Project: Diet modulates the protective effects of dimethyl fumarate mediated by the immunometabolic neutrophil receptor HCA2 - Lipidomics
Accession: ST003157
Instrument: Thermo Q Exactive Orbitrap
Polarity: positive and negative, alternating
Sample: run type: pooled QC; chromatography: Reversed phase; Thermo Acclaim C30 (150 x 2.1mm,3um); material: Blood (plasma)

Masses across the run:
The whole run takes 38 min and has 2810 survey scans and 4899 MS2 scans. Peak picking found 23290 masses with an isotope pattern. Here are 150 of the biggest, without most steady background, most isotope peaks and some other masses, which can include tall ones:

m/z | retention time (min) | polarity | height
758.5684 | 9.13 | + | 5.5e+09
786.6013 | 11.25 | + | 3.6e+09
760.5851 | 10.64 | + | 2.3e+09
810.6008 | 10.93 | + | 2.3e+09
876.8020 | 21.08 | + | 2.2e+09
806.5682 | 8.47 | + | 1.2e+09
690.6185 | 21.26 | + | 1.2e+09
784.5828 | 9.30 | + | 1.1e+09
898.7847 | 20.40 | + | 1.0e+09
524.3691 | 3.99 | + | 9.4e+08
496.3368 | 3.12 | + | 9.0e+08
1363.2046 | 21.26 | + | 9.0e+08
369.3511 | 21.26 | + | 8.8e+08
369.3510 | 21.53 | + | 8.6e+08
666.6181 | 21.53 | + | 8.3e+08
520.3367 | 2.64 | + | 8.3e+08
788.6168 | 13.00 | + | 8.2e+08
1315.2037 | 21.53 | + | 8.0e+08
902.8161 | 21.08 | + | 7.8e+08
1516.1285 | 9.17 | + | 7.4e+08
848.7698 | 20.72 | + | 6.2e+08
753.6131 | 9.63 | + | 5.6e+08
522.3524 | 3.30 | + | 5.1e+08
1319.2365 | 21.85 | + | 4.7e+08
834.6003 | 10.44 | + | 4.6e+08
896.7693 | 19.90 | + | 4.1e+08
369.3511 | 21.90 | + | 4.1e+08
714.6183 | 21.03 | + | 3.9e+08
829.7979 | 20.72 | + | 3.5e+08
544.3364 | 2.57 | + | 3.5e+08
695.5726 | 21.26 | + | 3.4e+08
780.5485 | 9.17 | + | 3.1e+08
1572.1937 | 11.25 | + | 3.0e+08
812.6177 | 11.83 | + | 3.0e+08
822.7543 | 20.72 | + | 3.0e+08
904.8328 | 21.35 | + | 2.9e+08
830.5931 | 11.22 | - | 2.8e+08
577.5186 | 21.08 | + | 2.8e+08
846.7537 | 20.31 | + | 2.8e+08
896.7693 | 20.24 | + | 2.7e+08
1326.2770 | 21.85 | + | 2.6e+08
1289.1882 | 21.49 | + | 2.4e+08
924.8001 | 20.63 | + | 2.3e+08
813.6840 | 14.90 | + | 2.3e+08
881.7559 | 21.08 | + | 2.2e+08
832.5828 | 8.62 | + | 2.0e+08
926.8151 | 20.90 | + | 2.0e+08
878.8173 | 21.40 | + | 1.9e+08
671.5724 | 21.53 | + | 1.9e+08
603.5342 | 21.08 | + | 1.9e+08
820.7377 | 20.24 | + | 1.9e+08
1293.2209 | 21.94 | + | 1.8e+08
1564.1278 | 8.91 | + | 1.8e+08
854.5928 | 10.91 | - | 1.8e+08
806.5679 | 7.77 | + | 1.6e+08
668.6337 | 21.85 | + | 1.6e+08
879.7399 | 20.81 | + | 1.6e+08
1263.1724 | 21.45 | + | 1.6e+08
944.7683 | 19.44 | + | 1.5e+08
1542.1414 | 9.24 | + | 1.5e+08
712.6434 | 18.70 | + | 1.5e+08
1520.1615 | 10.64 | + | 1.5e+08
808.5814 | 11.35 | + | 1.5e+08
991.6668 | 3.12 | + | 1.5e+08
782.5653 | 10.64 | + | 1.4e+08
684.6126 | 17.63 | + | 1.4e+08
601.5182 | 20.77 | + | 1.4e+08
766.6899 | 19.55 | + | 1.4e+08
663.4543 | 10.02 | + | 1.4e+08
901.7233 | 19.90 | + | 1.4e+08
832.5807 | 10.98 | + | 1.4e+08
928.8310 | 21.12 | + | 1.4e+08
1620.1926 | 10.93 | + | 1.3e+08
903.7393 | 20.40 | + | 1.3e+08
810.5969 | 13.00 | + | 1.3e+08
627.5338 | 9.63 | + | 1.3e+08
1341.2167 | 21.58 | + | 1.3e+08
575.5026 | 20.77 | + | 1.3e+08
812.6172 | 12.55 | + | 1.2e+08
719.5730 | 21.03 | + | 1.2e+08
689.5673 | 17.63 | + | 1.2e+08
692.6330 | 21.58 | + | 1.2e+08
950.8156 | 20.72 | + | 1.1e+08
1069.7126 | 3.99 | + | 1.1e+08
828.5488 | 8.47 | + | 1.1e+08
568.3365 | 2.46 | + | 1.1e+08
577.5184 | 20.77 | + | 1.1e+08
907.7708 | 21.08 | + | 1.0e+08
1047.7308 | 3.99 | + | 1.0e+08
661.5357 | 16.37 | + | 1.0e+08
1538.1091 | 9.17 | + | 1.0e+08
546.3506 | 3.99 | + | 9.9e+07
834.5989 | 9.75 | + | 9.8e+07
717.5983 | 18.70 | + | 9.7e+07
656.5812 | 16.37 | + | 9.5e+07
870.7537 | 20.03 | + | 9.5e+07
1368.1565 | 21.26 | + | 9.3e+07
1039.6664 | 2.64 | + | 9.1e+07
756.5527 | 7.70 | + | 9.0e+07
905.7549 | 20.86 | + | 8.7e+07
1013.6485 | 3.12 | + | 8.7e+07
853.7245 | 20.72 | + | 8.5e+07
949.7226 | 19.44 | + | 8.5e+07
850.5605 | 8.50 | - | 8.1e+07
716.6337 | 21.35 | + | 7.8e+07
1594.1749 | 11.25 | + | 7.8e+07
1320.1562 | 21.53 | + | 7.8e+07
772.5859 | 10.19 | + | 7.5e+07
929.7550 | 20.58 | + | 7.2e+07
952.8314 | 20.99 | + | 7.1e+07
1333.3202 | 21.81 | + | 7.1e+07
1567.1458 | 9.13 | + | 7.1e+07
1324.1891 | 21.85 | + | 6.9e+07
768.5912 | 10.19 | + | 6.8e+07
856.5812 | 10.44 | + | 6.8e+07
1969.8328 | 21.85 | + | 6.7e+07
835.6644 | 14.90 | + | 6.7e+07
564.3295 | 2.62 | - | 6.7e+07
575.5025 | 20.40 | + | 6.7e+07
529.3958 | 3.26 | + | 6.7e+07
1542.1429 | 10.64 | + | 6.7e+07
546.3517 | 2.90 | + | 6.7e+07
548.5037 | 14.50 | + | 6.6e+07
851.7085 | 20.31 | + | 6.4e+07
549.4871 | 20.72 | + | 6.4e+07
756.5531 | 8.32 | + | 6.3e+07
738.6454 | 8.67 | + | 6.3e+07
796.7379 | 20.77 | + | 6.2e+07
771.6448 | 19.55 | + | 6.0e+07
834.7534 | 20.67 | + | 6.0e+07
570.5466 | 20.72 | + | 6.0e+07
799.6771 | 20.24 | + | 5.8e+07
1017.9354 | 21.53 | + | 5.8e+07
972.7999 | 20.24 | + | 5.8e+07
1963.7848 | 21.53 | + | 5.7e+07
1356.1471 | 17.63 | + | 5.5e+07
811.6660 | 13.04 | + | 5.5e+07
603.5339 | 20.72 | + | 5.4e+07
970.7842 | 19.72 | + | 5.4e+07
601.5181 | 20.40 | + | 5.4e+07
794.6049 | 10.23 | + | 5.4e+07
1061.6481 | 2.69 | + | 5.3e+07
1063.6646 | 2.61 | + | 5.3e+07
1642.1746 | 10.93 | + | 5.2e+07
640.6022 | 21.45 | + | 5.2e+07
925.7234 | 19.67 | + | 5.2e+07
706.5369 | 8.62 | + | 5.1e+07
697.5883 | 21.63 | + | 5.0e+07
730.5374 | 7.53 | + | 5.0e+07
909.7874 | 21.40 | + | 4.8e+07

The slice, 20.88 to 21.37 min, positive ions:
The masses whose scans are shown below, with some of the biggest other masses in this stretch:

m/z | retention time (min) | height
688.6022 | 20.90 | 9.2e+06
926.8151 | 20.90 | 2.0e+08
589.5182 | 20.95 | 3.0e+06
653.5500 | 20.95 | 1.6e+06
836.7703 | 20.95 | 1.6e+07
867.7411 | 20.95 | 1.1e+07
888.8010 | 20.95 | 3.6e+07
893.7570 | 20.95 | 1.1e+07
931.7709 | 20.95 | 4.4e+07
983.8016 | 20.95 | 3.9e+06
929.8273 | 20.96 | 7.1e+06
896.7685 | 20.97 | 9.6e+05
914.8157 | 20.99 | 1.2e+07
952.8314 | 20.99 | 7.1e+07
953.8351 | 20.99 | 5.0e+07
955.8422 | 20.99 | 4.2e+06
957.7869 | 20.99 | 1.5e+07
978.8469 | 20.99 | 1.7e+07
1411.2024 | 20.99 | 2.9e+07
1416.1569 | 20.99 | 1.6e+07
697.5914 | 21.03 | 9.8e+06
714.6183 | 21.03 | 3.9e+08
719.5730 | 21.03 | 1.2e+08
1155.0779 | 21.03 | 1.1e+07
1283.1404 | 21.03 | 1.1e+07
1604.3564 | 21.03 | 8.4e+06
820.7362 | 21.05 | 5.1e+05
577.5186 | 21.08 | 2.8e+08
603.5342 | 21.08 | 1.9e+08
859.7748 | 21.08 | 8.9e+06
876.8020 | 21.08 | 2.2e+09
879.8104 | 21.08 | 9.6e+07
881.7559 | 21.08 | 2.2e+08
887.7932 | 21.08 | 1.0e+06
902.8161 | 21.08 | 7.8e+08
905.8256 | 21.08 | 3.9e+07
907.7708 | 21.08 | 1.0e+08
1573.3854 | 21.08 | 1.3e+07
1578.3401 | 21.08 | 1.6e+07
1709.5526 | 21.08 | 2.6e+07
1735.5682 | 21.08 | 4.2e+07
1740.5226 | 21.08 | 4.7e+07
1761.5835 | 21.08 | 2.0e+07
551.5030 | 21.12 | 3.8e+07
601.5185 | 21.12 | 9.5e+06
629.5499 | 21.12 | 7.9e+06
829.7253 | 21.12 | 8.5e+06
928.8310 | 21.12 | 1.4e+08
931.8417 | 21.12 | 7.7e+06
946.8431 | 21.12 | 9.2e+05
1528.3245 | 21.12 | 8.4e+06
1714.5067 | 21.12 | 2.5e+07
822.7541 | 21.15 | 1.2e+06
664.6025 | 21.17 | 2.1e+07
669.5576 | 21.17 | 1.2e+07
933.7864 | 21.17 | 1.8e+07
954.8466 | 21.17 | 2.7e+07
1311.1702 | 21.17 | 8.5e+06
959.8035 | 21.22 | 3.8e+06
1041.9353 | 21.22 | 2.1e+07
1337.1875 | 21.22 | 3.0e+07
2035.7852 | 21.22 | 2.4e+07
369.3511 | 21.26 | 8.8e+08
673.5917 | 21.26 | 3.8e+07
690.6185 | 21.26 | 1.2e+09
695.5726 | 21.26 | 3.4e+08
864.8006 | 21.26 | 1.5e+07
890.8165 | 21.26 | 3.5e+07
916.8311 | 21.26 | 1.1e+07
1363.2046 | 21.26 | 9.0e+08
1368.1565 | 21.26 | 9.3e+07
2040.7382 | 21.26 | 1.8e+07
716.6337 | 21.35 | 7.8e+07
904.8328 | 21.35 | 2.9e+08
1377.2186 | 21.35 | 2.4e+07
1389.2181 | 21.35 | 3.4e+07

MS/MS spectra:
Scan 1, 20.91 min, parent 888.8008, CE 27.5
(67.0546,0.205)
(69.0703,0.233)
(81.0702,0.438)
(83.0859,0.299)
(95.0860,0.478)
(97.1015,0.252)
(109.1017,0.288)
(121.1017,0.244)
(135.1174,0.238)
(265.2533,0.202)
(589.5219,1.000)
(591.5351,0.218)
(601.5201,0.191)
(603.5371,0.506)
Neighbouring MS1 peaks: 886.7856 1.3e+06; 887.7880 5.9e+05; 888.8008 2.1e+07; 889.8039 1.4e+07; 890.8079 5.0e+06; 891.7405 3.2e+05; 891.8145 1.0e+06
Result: Level 3: TG 53:3 | C56H102O6 | [M+NH4]+. Only the total of carbons and double bonds is known.
Peak formulas, by exact mass:
- m/z 67.0546 C5H7+
- m/z 69.0703 C5H9+
- m/z 81.0702 C6H9+
- m/z 83.0859 C6H11+
- m/z 95.0860 C7H11+
- m/z 97.1015 C7H13+
- m/z 109.1017 C8H13+
- m/z 121.1017 C9H13+
- m/z 135.1174 C10H15+
- m/z 265.2533 C18H33O+
- m/z 589.5219 C38H69O4+
- m/z 591.5351 C38H71O4+
- m/z 601.5201 C39H69O4+
- m/z 603.5371 C39H71O4+

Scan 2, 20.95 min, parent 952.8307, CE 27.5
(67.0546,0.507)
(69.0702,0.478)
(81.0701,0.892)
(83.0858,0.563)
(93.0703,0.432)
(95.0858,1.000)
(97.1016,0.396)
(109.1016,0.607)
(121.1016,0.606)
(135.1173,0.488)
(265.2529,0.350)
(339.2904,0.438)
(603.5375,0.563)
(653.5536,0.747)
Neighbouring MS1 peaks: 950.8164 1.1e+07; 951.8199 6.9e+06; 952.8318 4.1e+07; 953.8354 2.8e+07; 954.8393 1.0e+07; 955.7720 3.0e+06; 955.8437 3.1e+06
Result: triacylglycerol; TG 58:6; C61H106O6; [M+NH4]+. Only the total of carbons and double bonds is known.
Peak formulas, by exact mass:
- m/z 67.0546 C5H7+
- m/z 69.0702 C5H9+
- m/z 81.0701 C6H9+
- m/z 83.0858 C6H11+
- m/z 93.0703 C7H9+
- m/z 95.0858 C7H11+
- m/z 97.1016 C7H13+
- m/z 109.1016 C8H13+
- m/z 121.1016 C9H13+
- m/z 135.1173 C10H15+
- m/z 265.2529 C18H33O+
- m/z 339.2904 C21H39O3+
- m/z 603.5375 C39H71O4+
- m/z 653.5536 C43H73O4+

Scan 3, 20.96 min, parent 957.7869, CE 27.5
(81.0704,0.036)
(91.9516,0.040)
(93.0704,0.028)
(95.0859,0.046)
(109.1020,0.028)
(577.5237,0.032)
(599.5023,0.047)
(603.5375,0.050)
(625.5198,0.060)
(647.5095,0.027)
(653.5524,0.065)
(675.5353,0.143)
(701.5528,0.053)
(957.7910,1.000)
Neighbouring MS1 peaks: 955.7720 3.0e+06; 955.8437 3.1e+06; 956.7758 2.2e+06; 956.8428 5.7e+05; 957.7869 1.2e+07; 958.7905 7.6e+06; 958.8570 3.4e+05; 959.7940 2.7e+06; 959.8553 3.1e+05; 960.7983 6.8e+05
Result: Elutes with scan 2, and the two masses fit one molecule, C61H106O6, as [M+NH4]+ there and [M+Na]+ here. That would make the ion C61H106NaO6+.
Peak formulas, by exact mass:
- m/z 81.0704 C6H9+
- m/z 93.0704 C7H9+
- m/z 95.0859 C7H11+
- m/z 109.1020 C8H13+
- m/z 577.5237 C37H69O4+
- m/z 647.5095 C43H67O4+
- m/z 701.5528 C45H74NaO4+
- m/z 957.7910 C61H106NaO6+ (precursor)

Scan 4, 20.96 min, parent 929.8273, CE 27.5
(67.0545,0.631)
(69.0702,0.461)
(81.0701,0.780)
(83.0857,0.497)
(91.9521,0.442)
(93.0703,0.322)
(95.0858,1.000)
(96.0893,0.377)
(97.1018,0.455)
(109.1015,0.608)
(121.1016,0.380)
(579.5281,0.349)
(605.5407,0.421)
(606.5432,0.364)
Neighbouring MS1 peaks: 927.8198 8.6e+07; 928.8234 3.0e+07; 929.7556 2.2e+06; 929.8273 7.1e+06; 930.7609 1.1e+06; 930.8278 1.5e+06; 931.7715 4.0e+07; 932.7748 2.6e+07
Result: Ion formula C59H110NO6+; adduct and structure open. The selected precursor is its M+1 isotope peak. (p = 0.98)

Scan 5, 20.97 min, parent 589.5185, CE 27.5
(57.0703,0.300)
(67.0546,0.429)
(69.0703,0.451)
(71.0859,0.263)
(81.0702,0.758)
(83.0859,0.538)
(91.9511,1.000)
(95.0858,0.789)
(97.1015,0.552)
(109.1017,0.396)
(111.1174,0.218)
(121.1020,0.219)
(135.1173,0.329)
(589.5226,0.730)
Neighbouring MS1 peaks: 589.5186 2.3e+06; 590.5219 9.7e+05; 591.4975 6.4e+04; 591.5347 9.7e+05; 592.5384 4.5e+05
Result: Ion formula C38H69O4+; adduct and structure open. (p = 0.99).
Peak formulas, by exact mass:
- m/z 57.0703 C4H9+
- m/z 67.0546 C5H7+
- m/z 69.0703 C5H9+
- m/z 71.0859 C5H11+
- m/z 81.0702 C6H9+
- m/z 83.0859 C6H11+
- m/z 95.0858 C7H11+
- m/z 97.1015 C7H13+
- m/z 109.1017 C8H13+
- m/z 111.1174 C8H15+
- m/z 121.1020 C9H13+
- m/z 135.1173 C10H15+
- m/z 589.5226 C38H69O4+ (precursor)

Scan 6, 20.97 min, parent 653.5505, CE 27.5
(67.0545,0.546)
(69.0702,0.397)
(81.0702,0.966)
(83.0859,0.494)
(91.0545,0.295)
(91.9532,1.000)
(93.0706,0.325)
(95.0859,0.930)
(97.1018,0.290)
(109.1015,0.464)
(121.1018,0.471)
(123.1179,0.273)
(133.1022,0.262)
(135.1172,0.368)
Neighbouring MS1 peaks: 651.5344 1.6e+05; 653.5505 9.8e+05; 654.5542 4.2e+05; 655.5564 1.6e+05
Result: Unassigned.

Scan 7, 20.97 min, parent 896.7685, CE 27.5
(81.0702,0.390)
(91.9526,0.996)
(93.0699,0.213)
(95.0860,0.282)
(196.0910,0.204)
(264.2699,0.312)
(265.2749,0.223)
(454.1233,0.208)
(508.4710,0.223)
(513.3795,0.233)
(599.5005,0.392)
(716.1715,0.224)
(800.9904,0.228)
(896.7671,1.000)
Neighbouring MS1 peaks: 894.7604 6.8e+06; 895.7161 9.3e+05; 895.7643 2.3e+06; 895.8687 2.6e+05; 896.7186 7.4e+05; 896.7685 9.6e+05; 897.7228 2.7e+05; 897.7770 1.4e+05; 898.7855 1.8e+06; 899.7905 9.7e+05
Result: Best ion formula, uncertain: C57H102NO6+.

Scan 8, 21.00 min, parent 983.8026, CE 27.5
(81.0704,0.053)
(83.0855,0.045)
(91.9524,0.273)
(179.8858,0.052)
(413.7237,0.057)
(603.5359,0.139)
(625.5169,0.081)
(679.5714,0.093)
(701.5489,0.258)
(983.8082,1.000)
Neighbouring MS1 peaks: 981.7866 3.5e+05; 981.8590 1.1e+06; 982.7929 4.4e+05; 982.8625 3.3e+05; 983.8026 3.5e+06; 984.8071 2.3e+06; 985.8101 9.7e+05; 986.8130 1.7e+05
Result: Ion formula C63H108NaO6+; adduct and structure open. (p = 0.92).
Peak formulas, by exact mass:
- m/z 81.0704 C6H9+
- m/z 83.0855 C6H11+
- m/z 679.5714 C45H75O4+
- m/z 983.8082 C63H108NaO6+ (precursor)

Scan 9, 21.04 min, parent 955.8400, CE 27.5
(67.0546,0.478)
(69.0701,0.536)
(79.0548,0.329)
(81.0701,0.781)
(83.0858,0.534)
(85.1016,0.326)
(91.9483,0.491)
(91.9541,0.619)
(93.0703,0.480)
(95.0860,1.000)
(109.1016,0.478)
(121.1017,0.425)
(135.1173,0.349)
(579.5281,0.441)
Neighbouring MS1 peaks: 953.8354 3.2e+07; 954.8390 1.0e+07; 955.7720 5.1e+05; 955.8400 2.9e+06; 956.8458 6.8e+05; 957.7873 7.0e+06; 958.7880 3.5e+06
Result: Ion formula C60H111N2O6+; adduct and structure open. This ion alone may not settle the call. (p = 0.97).
Peak formulas, by exact mass:
- m/z 67.0546 C5H7+
- m/z 69.0701 C5H9+
- m/z 79.0548 C6H7+
- m/z 81.0701 C6H9+
- m/z 83.0858 C6H11+
- m/z 85.1016 C6H13+
- m/z 93.0703 C7H9+
- m/z 95.0860 C7H11+
- m/z 109.1016 C8H13+
- m/z 121.1017 C9H13+
- m/z 135.1173 C10H15+
- m/z 579.5281 C39H67N2O+

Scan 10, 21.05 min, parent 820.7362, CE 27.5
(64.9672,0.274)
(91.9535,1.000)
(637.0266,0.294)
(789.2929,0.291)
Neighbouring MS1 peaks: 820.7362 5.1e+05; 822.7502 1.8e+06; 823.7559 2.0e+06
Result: Ion formula C51H98NO6+; adduct and structure open. A better scan would help confirm this. Much of the strong signal is not assigned to this ion.

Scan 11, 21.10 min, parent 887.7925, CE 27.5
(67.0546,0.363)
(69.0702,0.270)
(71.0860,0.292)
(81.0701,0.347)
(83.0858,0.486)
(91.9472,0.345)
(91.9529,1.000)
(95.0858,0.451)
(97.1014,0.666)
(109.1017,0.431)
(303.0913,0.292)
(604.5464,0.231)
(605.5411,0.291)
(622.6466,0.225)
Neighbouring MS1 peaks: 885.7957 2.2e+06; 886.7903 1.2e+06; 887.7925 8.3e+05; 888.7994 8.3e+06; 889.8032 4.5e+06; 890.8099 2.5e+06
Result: Best ion formula, uncertain: C56H104NO6+. The selected precursor is its M+1 isotope peak. (p = 0.71)

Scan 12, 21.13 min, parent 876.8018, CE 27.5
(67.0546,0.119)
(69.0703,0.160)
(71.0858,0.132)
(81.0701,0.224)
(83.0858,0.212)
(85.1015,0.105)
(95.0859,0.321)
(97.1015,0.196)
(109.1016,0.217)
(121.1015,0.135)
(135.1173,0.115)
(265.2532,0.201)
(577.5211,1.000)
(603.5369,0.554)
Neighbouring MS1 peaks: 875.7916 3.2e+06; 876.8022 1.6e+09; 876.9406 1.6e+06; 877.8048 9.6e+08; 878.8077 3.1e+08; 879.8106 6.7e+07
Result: Level 3: TG 52:2 | C55H102O6 | [M+NH4]+. Only the total of carbons and double bonds is known.
Peak formulas, by exact mass:
- m/z 67.0546 C5H7+
- m/z 69.0703 C5H9+
- m/z 71.0858 C5H11+
- m/z 81.0701 C6H9+
- m/z 83.0858 C6H11+
- m/z 85.1015 C6H13+
- m/z 95.0859 C7H11+
- m/z 97.1015 C7H13+
- m/z 109.1016 C8H13+
- m/z 121.1015 C9H13+
- m/z 135.1173 C10H15+
- m/z 265.2532 C18H33O+
- m/z 577.5211 C37H69O4+
- m/z 603.5369 C39H71O4+

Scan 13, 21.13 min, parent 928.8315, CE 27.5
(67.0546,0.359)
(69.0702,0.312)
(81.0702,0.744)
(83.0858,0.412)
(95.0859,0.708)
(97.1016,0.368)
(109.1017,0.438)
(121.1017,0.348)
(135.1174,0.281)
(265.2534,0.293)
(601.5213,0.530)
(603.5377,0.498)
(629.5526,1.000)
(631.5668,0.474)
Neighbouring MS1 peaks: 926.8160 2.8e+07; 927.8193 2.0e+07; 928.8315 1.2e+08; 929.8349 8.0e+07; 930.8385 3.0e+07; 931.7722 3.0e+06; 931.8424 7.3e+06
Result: [M+NH4]+ of TG 56:4, C59H106O6 (rule-based lipid annotation). Only the total of carbons and double bonds is known.
Peak formulas, by exact mass:
- m/z 67.0546 C5H7+
- m/z 69.0702 C5H9+
- m/z 81.0702 C6H9+
- m/z 83.0858 C6H11+
- m/z 95.0859 C7H11+
- m/z 97.1016 C7H13+
- m/z 109.1017 C8H13+
- m/z 121.1017 C9H13+
- m/z 135.1174 C10H15+
- m/z 265.2534 C18H33O+
- m/z 601.5213 C39H69O4+
- m/z 603.5377 C39H71O4+
- m/z 629.5526 C41H73O4+
- m/z 631.5668 C41H75O4+

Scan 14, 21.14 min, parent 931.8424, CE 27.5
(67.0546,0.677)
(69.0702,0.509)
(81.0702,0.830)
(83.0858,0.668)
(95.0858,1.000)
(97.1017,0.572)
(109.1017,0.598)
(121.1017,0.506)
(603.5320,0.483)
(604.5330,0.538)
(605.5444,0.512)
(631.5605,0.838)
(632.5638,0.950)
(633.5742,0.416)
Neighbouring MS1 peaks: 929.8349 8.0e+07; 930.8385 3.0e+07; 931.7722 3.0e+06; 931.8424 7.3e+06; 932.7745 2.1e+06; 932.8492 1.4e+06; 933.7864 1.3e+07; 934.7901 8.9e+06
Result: Ion formula C58H111N2O6+; adduct and structure open. This ion alone may not settle the call. (p = 0.98).
Peak formulas, by exact mass:
- m/z 67.0546 C5H7+
- m/z 69.0702 C5H9+
- m/z 81.0702 C6H9+
- m/z 83.0858 C6H11+
- m/z 95.0858 C7H11+
- m/z 97.1017 C7H13+
- m/z 109.1017 C8H13+
- m/z 121.1017 C9H13+
- m/z 603.5320 C34H71N2O6+
- m/z 604.5330 C38H70NO4+
- m/z 605.5444 C34H73N2O6+
- m/z 631.5605 C36H75N2O6+
- m/z 632.5638 C40H74NO4+
- m/z 633.5742 C40H75NO4+•

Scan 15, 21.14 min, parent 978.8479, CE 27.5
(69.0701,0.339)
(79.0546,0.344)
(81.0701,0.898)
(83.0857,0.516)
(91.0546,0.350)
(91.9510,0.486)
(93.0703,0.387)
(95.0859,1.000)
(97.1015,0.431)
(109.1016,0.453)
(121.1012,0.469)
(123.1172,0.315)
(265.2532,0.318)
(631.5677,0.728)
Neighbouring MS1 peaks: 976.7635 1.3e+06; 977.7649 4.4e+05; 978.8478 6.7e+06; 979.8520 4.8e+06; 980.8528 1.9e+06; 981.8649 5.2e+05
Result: triacylglycerol; TG 60:7; C63H108O6; [M+NH4]+.
Peak formulas, by exact mass:
- m/z 69.0701 C5H9+
- m/z 79.0546 C6H7+
- m/z 81.0701 C6H9+
- m/z 83.0857 C6H11+
- m/z 91.0546 C7H7+
- m/z 93.0703 C7H9+
- m/z 95.0859 C7H11+
- m/z 97.1015 C7H13+
- m/z 109.1016 C8H13+
- m/z 121.1012 C9H13+
- m/z 123.1172 C9H15+
- m/z 265.2532 C18H33O+
- m/z 631.5677 C41H75O4+

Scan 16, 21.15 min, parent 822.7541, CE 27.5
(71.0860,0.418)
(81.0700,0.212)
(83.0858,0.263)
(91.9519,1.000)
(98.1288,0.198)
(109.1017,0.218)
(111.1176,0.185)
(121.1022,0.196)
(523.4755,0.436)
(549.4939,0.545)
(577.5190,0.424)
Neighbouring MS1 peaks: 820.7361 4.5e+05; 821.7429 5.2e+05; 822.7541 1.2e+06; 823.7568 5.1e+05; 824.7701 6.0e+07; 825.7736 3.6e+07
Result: triacylglycerol; TG 48:1; C51H96O6; [M+NH4]+. Only the total of carbons and double bonds is known.
Peak formulas, by exact mass:
- m/z 71.0860 C5H11+
- m/z 81.0700 C6H9+
- m/z 83.0858 C6H11+
- m/z 109.1017 C8H13+
- m/z 111.1176 C8H15+
- m/z 121.1022 C9H13+
- m/z 523.4755 C33H63O4+
- m/z 549.4939 C35H65O4+
- m/z 577.5190 C37H69O4+

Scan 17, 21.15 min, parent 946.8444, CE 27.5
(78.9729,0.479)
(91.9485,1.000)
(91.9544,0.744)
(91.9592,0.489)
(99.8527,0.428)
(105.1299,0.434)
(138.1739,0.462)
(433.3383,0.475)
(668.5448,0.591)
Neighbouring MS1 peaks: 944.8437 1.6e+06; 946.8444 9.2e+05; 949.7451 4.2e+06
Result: Best ion formula, uncertain: C59H112NO7+. This ion alone may not settle the call. Much of the strong signal is not assigned to this ion.

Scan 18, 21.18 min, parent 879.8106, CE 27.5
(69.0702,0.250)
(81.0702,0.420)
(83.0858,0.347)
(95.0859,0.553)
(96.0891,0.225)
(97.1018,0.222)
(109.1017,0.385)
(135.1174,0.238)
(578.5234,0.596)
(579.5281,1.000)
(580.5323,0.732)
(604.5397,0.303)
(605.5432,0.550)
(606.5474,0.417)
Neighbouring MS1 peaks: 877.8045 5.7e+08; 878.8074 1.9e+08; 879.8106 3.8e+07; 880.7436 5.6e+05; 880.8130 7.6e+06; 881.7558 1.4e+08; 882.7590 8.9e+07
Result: Ion formula C54H107N2O6+; adduct and structure open. This ion alone may not settle the call. (p = 0.96).
Peak formulas, by exact mass:
- m/z 69.0702 C5H9+
- m/z 81.0702 C6H9+
- m/z 83.0858 C6H11+
- m/z 95.0859 C7H11+
- m/z 97.1018 C7H13+
- m/z 109.1017 C8H13+
- m/z 135.1174 C10H15+
- m/z 580.5323 C36H70NO4+
- m/z 605.5432 C38H71NO4+•
- m/z 606.5474 C38H72NO4+

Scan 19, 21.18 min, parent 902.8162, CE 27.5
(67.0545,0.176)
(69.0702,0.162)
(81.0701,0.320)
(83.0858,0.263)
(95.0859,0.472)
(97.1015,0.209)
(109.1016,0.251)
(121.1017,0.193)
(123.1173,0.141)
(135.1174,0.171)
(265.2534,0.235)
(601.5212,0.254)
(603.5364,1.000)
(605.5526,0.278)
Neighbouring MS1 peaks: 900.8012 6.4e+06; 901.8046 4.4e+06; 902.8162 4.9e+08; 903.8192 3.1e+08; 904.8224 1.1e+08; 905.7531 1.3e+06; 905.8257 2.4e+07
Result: [M+NH4]+ of TG 54:3, C57H104O6 (rule-based lipid annotation).
Peak formulas, by exact mass:
- m/z 67.0545 C5H7+
- m/z 69.0702 C5H9+
- m/z 81.0701 C6H9+
- m/z 83.0858 C6H11+
- m/z 95.0859 C7H11+
- m/z 97.1015 C7H13+
- m/z 109.1016 C8H13+
- m/z 121.1017 C9H13+
- m/z 123.1173 C9H15+
- m/z 135.1174 C10H15+
- m/z 265.2534 C18H33O+
- m/z 601.5212 C39H69O4+
- m/z 603.5364 C39H71O4+
- m/z 605.5526 C39H73O4+

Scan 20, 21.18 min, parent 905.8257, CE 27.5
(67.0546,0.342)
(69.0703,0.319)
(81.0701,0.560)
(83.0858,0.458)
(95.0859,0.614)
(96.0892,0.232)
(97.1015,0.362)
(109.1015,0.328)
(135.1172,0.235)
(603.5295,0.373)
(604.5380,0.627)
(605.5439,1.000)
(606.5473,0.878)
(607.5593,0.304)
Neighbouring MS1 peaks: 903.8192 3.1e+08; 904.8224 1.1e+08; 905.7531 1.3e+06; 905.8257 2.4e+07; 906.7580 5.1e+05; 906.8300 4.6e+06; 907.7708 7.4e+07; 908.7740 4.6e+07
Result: Ion formula C56H109N2O6+; adduct and structure open. This ion alone may not settle the call. (p = 0.97).
Peak formulas, by exact mass:
- m/z 67.0546 C5H7+
- m/z 69.0703 C5H9+
- m/z 81.0701 C6H9+
- m/z 83.0858 C6H11+
- m/z 95.0859 C7H11+
- m/z 97.1015 C7H13+
- m/z 109.1015 C8H13+
- m/z 135.1172 C10H15+
- m/z 603.5295 C34H71N2O6+
- m/z 605.5439 C34H73N2O6+
- m/z 606.5473 C38H72NO4+

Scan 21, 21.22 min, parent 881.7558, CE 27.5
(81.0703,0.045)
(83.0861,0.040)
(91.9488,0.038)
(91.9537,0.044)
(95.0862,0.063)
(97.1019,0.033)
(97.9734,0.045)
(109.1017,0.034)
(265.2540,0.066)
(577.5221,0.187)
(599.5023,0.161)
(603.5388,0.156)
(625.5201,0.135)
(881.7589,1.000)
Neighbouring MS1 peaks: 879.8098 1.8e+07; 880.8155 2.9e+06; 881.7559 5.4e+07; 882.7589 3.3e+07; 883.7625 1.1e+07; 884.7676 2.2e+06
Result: Elutes with scan 12, and together they fit one molecule, C55H102O6, as [M+NH4]+ there and [M+Na]+ here. So this ion is probably C55H102NaO6+.
Peak formulas, by exact mass:
- m/z 81.0703 C6H9+
- m/z 83.0861 C6H11+
- m/z 95.0862 C7H11+
- m/z 97.1019 C7H13+
- m/z 109.1017 C8H13+
- m/z 265.2540 C18H33O+
- m/z 625.5201 C39H70NaO4+
- m/z 881.7589 C55H102NaO6+ (precursor)

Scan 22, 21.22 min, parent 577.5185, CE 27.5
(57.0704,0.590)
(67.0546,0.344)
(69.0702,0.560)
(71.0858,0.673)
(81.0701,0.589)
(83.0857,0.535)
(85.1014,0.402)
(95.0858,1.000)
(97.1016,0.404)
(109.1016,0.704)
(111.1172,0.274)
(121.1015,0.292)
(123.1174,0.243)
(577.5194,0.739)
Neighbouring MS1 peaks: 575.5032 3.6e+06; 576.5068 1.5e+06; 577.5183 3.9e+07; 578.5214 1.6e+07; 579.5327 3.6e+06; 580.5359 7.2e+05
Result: Ion formula C37H69O4+; adduct and structure open. (p = 1.00). Likely class: Glycerolipids.
Peak formulas, by exact mass:
- m/z 57.0704 C4H9+
- m/z 67.0546 C5H7+
- m/z 69.0702 C5H9+
- m/z 71.0858 C5H11+
- m/z 81.0701 C6H9+
- m/z 83.0857 C6H11+
- m/z 85.1014 C6H13+
- m/z 95.0858 C7H11+
- m/z 97.1016 C7H13+
- m/z 109.1016 C8H13+
- m/z 111.1172 C8H15+
- m/z 121.1015 C9H13+
- m/z 123.1174 C9H15+
- m/z 577.5194 C37H69O4+ (precursor)

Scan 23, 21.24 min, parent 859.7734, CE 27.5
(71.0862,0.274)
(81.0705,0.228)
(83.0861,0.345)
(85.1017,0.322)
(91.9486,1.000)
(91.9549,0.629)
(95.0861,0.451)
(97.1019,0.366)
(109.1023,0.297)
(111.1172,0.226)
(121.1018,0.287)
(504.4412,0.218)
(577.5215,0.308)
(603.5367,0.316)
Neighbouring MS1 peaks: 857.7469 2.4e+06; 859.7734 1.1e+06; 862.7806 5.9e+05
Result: Appears at about the same time as scan 12, and together they fit one molecule, C55H102O6, as [M+NH4]+ there and [M+H]+ here. That would make the ion C55H103O6+.
Peak formulas, by exact mass:
- m/z 71.0862 C5H11+
- m/z 81.0705 C6H9+
- m/z 83.0861 C6H11+
- m/z 85.1017 C6H13+
- m/z 95.0861 C7H11+
- m/z 97.1019 C7H13+
- m/z 109.1023 C8H13+
- m/z 111.1172 C8H15+
- m/z 121.1018 C9H13+
- m/z 577.5215 C37H69O4+
- m/z 603.5367 C39H71O4+

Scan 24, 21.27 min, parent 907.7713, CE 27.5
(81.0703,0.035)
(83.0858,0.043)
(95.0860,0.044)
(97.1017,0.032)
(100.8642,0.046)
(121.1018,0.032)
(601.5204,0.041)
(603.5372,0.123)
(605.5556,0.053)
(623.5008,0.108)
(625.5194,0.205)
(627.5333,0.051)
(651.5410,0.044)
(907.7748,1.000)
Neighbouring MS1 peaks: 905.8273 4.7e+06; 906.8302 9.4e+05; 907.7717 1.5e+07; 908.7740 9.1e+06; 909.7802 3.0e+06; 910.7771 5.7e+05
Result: Comes out with scan 19, and together they fit one molecule, C57H104O6, as [M+NH4]+ there and [M+Na]+ here. So this ion is probably C57H104NaO6+.
Peak formulas, by exact mass:
- m/z 81.0703 C6H9+
- m/z 83.0858 C6H11+
- m/z 95.0860 C7H11+
- m/z 97.1017 C7H13+
- m/z 121.1018 C9H13+
- m/z 605.5556 C39H73O4+
- m/z 623.5008 C39H68NaO4+
- m/z 907.7748 C57H104NaO6+ (precursor)

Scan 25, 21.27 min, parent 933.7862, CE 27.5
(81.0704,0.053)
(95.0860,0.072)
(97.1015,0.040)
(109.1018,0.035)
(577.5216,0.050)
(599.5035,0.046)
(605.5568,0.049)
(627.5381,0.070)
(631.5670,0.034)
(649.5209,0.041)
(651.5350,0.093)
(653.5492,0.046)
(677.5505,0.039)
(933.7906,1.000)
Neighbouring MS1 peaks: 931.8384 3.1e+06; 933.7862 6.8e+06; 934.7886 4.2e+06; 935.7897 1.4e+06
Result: Elutes with scan 13, and together they fit one molecule, C59H106O6, as [M+NH4]+ there and [M+Na]+ here. That would make the ion C59H106NaO6+.
Peak formulas, by exact mass:
- m/z 81.0704 C6H9+
- m/z 95.0860 C7H11+
- m/z 97.1015 C7H13+
- m/z 109.1018 C8H13+
- m/z 605.5568 C39H73O4+
- m/z 649.5209 C41H70NaO4+
- m/z 677.5505 C43H74NaO4+
- m/z 933.7906 C59H106NaO6+ (precursor)

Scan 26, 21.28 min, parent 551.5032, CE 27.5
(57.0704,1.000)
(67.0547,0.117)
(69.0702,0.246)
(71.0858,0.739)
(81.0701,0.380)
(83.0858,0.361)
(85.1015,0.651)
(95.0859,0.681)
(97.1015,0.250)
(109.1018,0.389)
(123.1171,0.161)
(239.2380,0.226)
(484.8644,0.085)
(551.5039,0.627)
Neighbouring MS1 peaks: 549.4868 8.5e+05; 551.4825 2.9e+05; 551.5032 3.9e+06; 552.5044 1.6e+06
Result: Best ion formula, uncertain: C35H67O4+.
Peak formulas, by exact mass:
- m/z 57.0704 C4H9+
- m/z 67.0547 C5H7+
- m/z 69.0702 C5H9+
- m/z 71.0858 C5H11+
- m/z 81.0701 C6H9+
- m/z 83.0858 C6H11+
- m/z 85.1015 C6H13+
- m/z 95.0859 C7H11+
- m/z 97.1015 C7H13+
- m/z 109.1018 C8H13+
- m/z 123.1171 C9H15+
- m/z 239.2380 C16H31O+
- m/z 551.5039 C35H67O4+ (precursor)

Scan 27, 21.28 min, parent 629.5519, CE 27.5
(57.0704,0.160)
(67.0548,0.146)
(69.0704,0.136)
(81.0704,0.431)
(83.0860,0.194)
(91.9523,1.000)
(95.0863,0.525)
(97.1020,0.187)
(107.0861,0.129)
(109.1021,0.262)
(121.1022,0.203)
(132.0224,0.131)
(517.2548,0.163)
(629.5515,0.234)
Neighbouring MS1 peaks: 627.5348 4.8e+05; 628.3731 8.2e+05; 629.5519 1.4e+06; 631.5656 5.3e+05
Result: Best ion formula, uncertain: C41H73O4+. A better scan would help confirm this. (p = 0.72).
Peak formulas, by exact mass:
- m/z 57.0704 C4H9+
- m/z 67.0548 C5H7+
- m/z 69.0704 C5H9+
- m/z 81.0704 C6H9+
- m/z 83.0860 C6H11+
- m/z 95.0863 C7H11+
- m/z 97.1020 C7H13+
- m/z 107.0861 C8H11+
- m/z 109.1021 C8H13+
- m/z 121.1022 C9H13+
- m/z 629.5515 C41H73O4+ (precursor)

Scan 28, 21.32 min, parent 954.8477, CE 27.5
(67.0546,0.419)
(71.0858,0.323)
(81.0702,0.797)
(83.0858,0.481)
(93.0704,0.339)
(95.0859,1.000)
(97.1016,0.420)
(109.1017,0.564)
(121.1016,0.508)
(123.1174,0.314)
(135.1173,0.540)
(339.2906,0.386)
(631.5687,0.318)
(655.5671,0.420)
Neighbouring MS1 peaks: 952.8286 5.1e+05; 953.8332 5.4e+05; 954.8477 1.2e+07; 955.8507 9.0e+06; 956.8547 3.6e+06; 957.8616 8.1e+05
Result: [M+NH4]+ of TG 58:5, C61H108O6 (rule-based lipid annotation).
Peak formulas, by exact mass:
- m/z 67.0546 C5H7+
- m/z 71.0858 C5H11+
- m/z 81.0702 C6H9+
- m/z 83.0858 C6H11+
- m/z 93.0704 C7H9+
- m/z 95.0859 C7H11+
- m/z 97.1016 C7H13+
- m/z 109.1017 C8H13+
- m/z 121.1016 C9H13+
- m/z 123.1174 C9H15+
- m/z 135.1173 C10H15+
- m/z 339.2906 C21H39O3+
- m/z 631.5687 C41H75O4+
- m/z 655.5671 C43H75O4+

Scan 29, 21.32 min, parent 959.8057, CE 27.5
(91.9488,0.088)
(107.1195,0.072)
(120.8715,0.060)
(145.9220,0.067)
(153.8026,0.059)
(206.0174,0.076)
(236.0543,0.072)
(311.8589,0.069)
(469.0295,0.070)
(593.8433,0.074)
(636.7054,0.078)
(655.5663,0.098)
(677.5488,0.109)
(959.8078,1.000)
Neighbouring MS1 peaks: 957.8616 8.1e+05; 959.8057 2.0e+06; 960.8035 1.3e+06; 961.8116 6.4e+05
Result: Elutes with scan 28, and the two masses fit one molecule, C61H108O6, as [M+NH4]+ there and [M+Na]+ here. That would make the ion C61H108NaO6+.

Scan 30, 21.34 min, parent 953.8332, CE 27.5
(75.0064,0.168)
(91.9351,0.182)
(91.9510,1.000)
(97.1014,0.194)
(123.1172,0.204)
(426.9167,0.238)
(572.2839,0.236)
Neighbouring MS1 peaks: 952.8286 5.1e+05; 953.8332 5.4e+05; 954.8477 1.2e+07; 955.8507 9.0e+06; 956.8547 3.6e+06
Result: Best ion formula, uncertain: C61H110NO6+. The selected precursor is its M+1 isotope peak.

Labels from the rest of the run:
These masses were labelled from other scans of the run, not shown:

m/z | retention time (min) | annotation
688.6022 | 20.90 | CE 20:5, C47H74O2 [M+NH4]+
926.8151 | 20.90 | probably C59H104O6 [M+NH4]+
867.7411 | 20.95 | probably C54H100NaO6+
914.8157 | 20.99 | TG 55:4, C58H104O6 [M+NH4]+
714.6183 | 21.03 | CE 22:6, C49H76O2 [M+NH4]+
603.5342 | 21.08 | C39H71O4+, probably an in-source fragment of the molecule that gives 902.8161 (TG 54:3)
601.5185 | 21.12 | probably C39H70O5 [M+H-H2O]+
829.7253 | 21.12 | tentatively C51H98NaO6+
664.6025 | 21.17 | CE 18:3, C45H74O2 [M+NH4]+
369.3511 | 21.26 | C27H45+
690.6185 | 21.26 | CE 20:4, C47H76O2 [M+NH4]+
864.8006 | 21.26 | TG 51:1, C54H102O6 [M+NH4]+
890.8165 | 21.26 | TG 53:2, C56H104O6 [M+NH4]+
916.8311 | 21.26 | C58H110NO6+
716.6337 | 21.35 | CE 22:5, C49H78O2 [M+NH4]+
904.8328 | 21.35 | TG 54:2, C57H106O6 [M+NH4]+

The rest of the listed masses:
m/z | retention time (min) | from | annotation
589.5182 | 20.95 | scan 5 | C38H69O4+
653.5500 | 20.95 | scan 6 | unknown
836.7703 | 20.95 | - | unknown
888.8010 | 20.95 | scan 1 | TG 53:3, C56H102O6 [M+NH4]+
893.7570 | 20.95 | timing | probably [M+Na]+ of the molecule that gives 888.8010 (TG 53:3)
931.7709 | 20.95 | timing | probably [M+Na]+ of the molecule that gives 926.8151 (C59H104O6)
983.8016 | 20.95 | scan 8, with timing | probably [M+Na]+ of the molecule that gives 978.8469 (TG 60:7)
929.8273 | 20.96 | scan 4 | perhaps an isotope peak of C59H110NO6+
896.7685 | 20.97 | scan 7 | tentatively C57H102NO6+
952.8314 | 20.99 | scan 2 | TG 58:6, C61H106O6 [M+NH4]+
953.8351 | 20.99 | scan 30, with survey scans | probably an isotope peak of 952.8314
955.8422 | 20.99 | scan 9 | probably C60H111N2O6+
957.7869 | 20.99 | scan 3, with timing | probably [M+Na]+ of the molecule that gives 952.8314 (TG 58:6)
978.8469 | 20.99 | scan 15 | TG 60:7, C63H108O6 [M+NH4]+
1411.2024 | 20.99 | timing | probably [2M+NH4]+ of the molecule that gives 714.6183 (CE 22:6)
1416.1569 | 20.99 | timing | probably [2M+Na]+ of the molecule that gives 714.6183 (CE 22:6)
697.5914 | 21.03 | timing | probably [M+H]+ of the molecule that gives 714.6183 (CE 22:6)
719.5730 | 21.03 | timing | probably [M+Na]+ of the molecule that gives 714.6183 (CE 22:6)
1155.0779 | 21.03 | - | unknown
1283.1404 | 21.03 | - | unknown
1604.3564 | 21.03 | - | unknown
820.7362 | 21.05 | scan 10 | probably C51H98NO6+ (the spectrum may be mixed)
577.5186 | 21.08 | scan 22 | C37H69O4+
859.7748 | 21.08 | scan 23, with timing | probably [M+H]+ of the molecule that gives 876.8020 (TG 52:2)
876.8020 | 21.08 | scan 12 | TG 52:2, C55H102O6 [M+NH4]+
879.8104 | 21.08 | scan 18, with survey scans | probably an isotope peak of 876.8020, and not the ion that its scan alone suggests
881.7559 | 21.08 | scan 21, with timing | probably [M+Na]+ of the molecule that gives 876.8020 (TG 52:2)
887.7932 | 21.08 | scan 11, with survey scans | probably an isotope peak of 885.7936
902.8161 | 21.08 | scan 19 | TG 54:3, C57H104O6 [M+NH4]+
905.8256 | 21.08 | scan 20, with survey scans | probably an isotope peak of 902.8161, and not the ion that its scan alone suggests
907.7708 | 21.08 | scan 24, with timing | probably [M+Na]+ of the molecule that gives 902.8161 (TG 54:3)
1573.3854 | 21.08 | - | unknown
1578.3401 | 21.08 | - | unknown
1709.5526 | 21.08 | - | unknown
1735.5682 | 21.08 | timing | probably [2M+NH4]+ of the molecule that gives 876.8020 (TG 52:2)
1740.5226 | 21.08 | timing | probably [2M+Na]+ of the molecule that gives 876.8020 (TG 52:2)
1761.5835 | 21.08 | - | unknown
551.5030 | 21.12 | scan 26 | tentatively C35H67O4+
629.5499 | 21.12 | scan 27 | tentatively C41H73O4+
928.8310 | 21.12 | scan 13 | TG 56:4, C59H106O6 [M+NH4]+
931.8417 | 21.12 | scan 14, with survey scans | probably an isotope peak of 928.8310, and not the ion that its scan alone suggests
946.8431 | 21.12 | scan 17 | tentatively C59H112NO7+ (the spectrum may be mixed)
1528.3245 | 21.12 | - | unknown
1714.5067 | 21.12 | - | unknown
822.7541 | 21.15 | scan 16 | TG 48:1, C51H96O6 [M+NH4]+
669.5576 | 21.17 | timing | probably [M+Na]+ of the molecule that gives 664.6025 (CE 18:3)
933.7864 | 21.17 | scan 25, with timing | probably [M+Na]+ of the molecule that gives 928.8310 (TG 56:4)
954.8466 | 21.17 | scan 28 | TG 58:5, C61H108O6 [M+NH4]+
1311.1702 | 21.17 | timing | probably [2M+NH4]+ of the molecule that gives 664.6025 (CE 18:3)
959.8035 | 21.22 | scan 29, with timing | probably [M+Na]+ of the molecule that gives 954.8466 (TG 58:5)
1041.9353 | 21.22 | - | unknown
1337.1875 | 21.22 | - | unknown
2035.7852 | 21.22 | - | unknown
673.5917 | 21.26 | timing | probably [M+H]+ of the molecule that gives 690.6185 (CE 20:4)
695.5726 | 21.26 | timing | probably [M+Na]+ of the molecule that gives 690.6185 (CE 20:4)
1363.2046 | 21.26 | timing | probably [2M+NH4]+ of the molecule that gives 690.6185 (CE 20:4)
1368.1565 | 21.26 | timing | probably [2M+Na]+ of the molecule that gives 690.6185 (CE 20:4)
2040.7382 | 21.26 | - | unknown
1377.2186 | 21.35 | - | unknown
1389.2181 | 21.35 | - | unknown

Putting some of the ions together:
- At 20.90 min, 2 masses probably come from one molecule, C59H104O6: 926.8151 [M+NH4]+ and 931.7709 [M+Na]+.
- At 20.95 min, 2 masses probably come from one molecule, TG 53:3 (C56H102O6): 888.8010 [M+NH4]+ and 893.7570 [M+Na]+.
- At 20.99 min, 2 masses probably come from one molecule, TG 58:6 (C61H106O6): 952.8314 [M+NH4]+ and 957.7869 [M+Na]+.
- At 20.99 min, 2 masses probably come from one molecule, TG 60:7 (C63H108O6): 978.8469 [M+NH4]+ and 983.8016 [M+Na]+.
- At 21.03 min, 5 masses probably come from one molecule, CE 22:6 (C49H76O2): 714.6183 [M+NH4]+, 697.5914 [M+H]+, 719.5730 [M+Na]+, 1416.1569 [2M+Na]+ and 1411.2024 [2M+NH4]+.
- At 21.08 min, 5 masses probably come from one molecule, TG 52:2 (C55H102O6): 876.8020 [M+NH4]+, 859.7748 [M+H]+, 881.7559 [M+Na]+, 1740.5226 [2M+Na]+ and 1735.5682 [2M+NH4]+.
- At 21.08 min, 3 masses probably come from one molecule, TG 54:3 (C57H104O6): 902.8161 [M+NH4]+, 907.7708 [M+Na]+ and 603.5342 fragment.
- At 21.12 min, 2 masses probably come from one molecule, TG 56:4 (C59H106O6): 928.8310 [M+NH4]+ and 933.7864 [M+Na]+.
- At 21.17 min, 2 masses probably come from one molecule, TG 58:5 (C61H108O6): 954.8466 [M+NH4]+ and 959.8035 [M+Na]+.
- At 21.17 min, 3 masses probably come from one molecule, CE 18:3 (C45H74O2): 664.6025 [M+NH4]+, 669.5576 [M+Na]+ and 1311.1702 [2M+NH4]+.
- At 21.26 min, 5 masses probably come from one molecule, CE 20:4 (C47H76O2): 690.6185 [M+NH4]+, 673.5917 [M+H]+, 695.5726 [M+Na]+, 1368.1565 [2M+Na]+ and 1363.2046 [2M+NH4]+.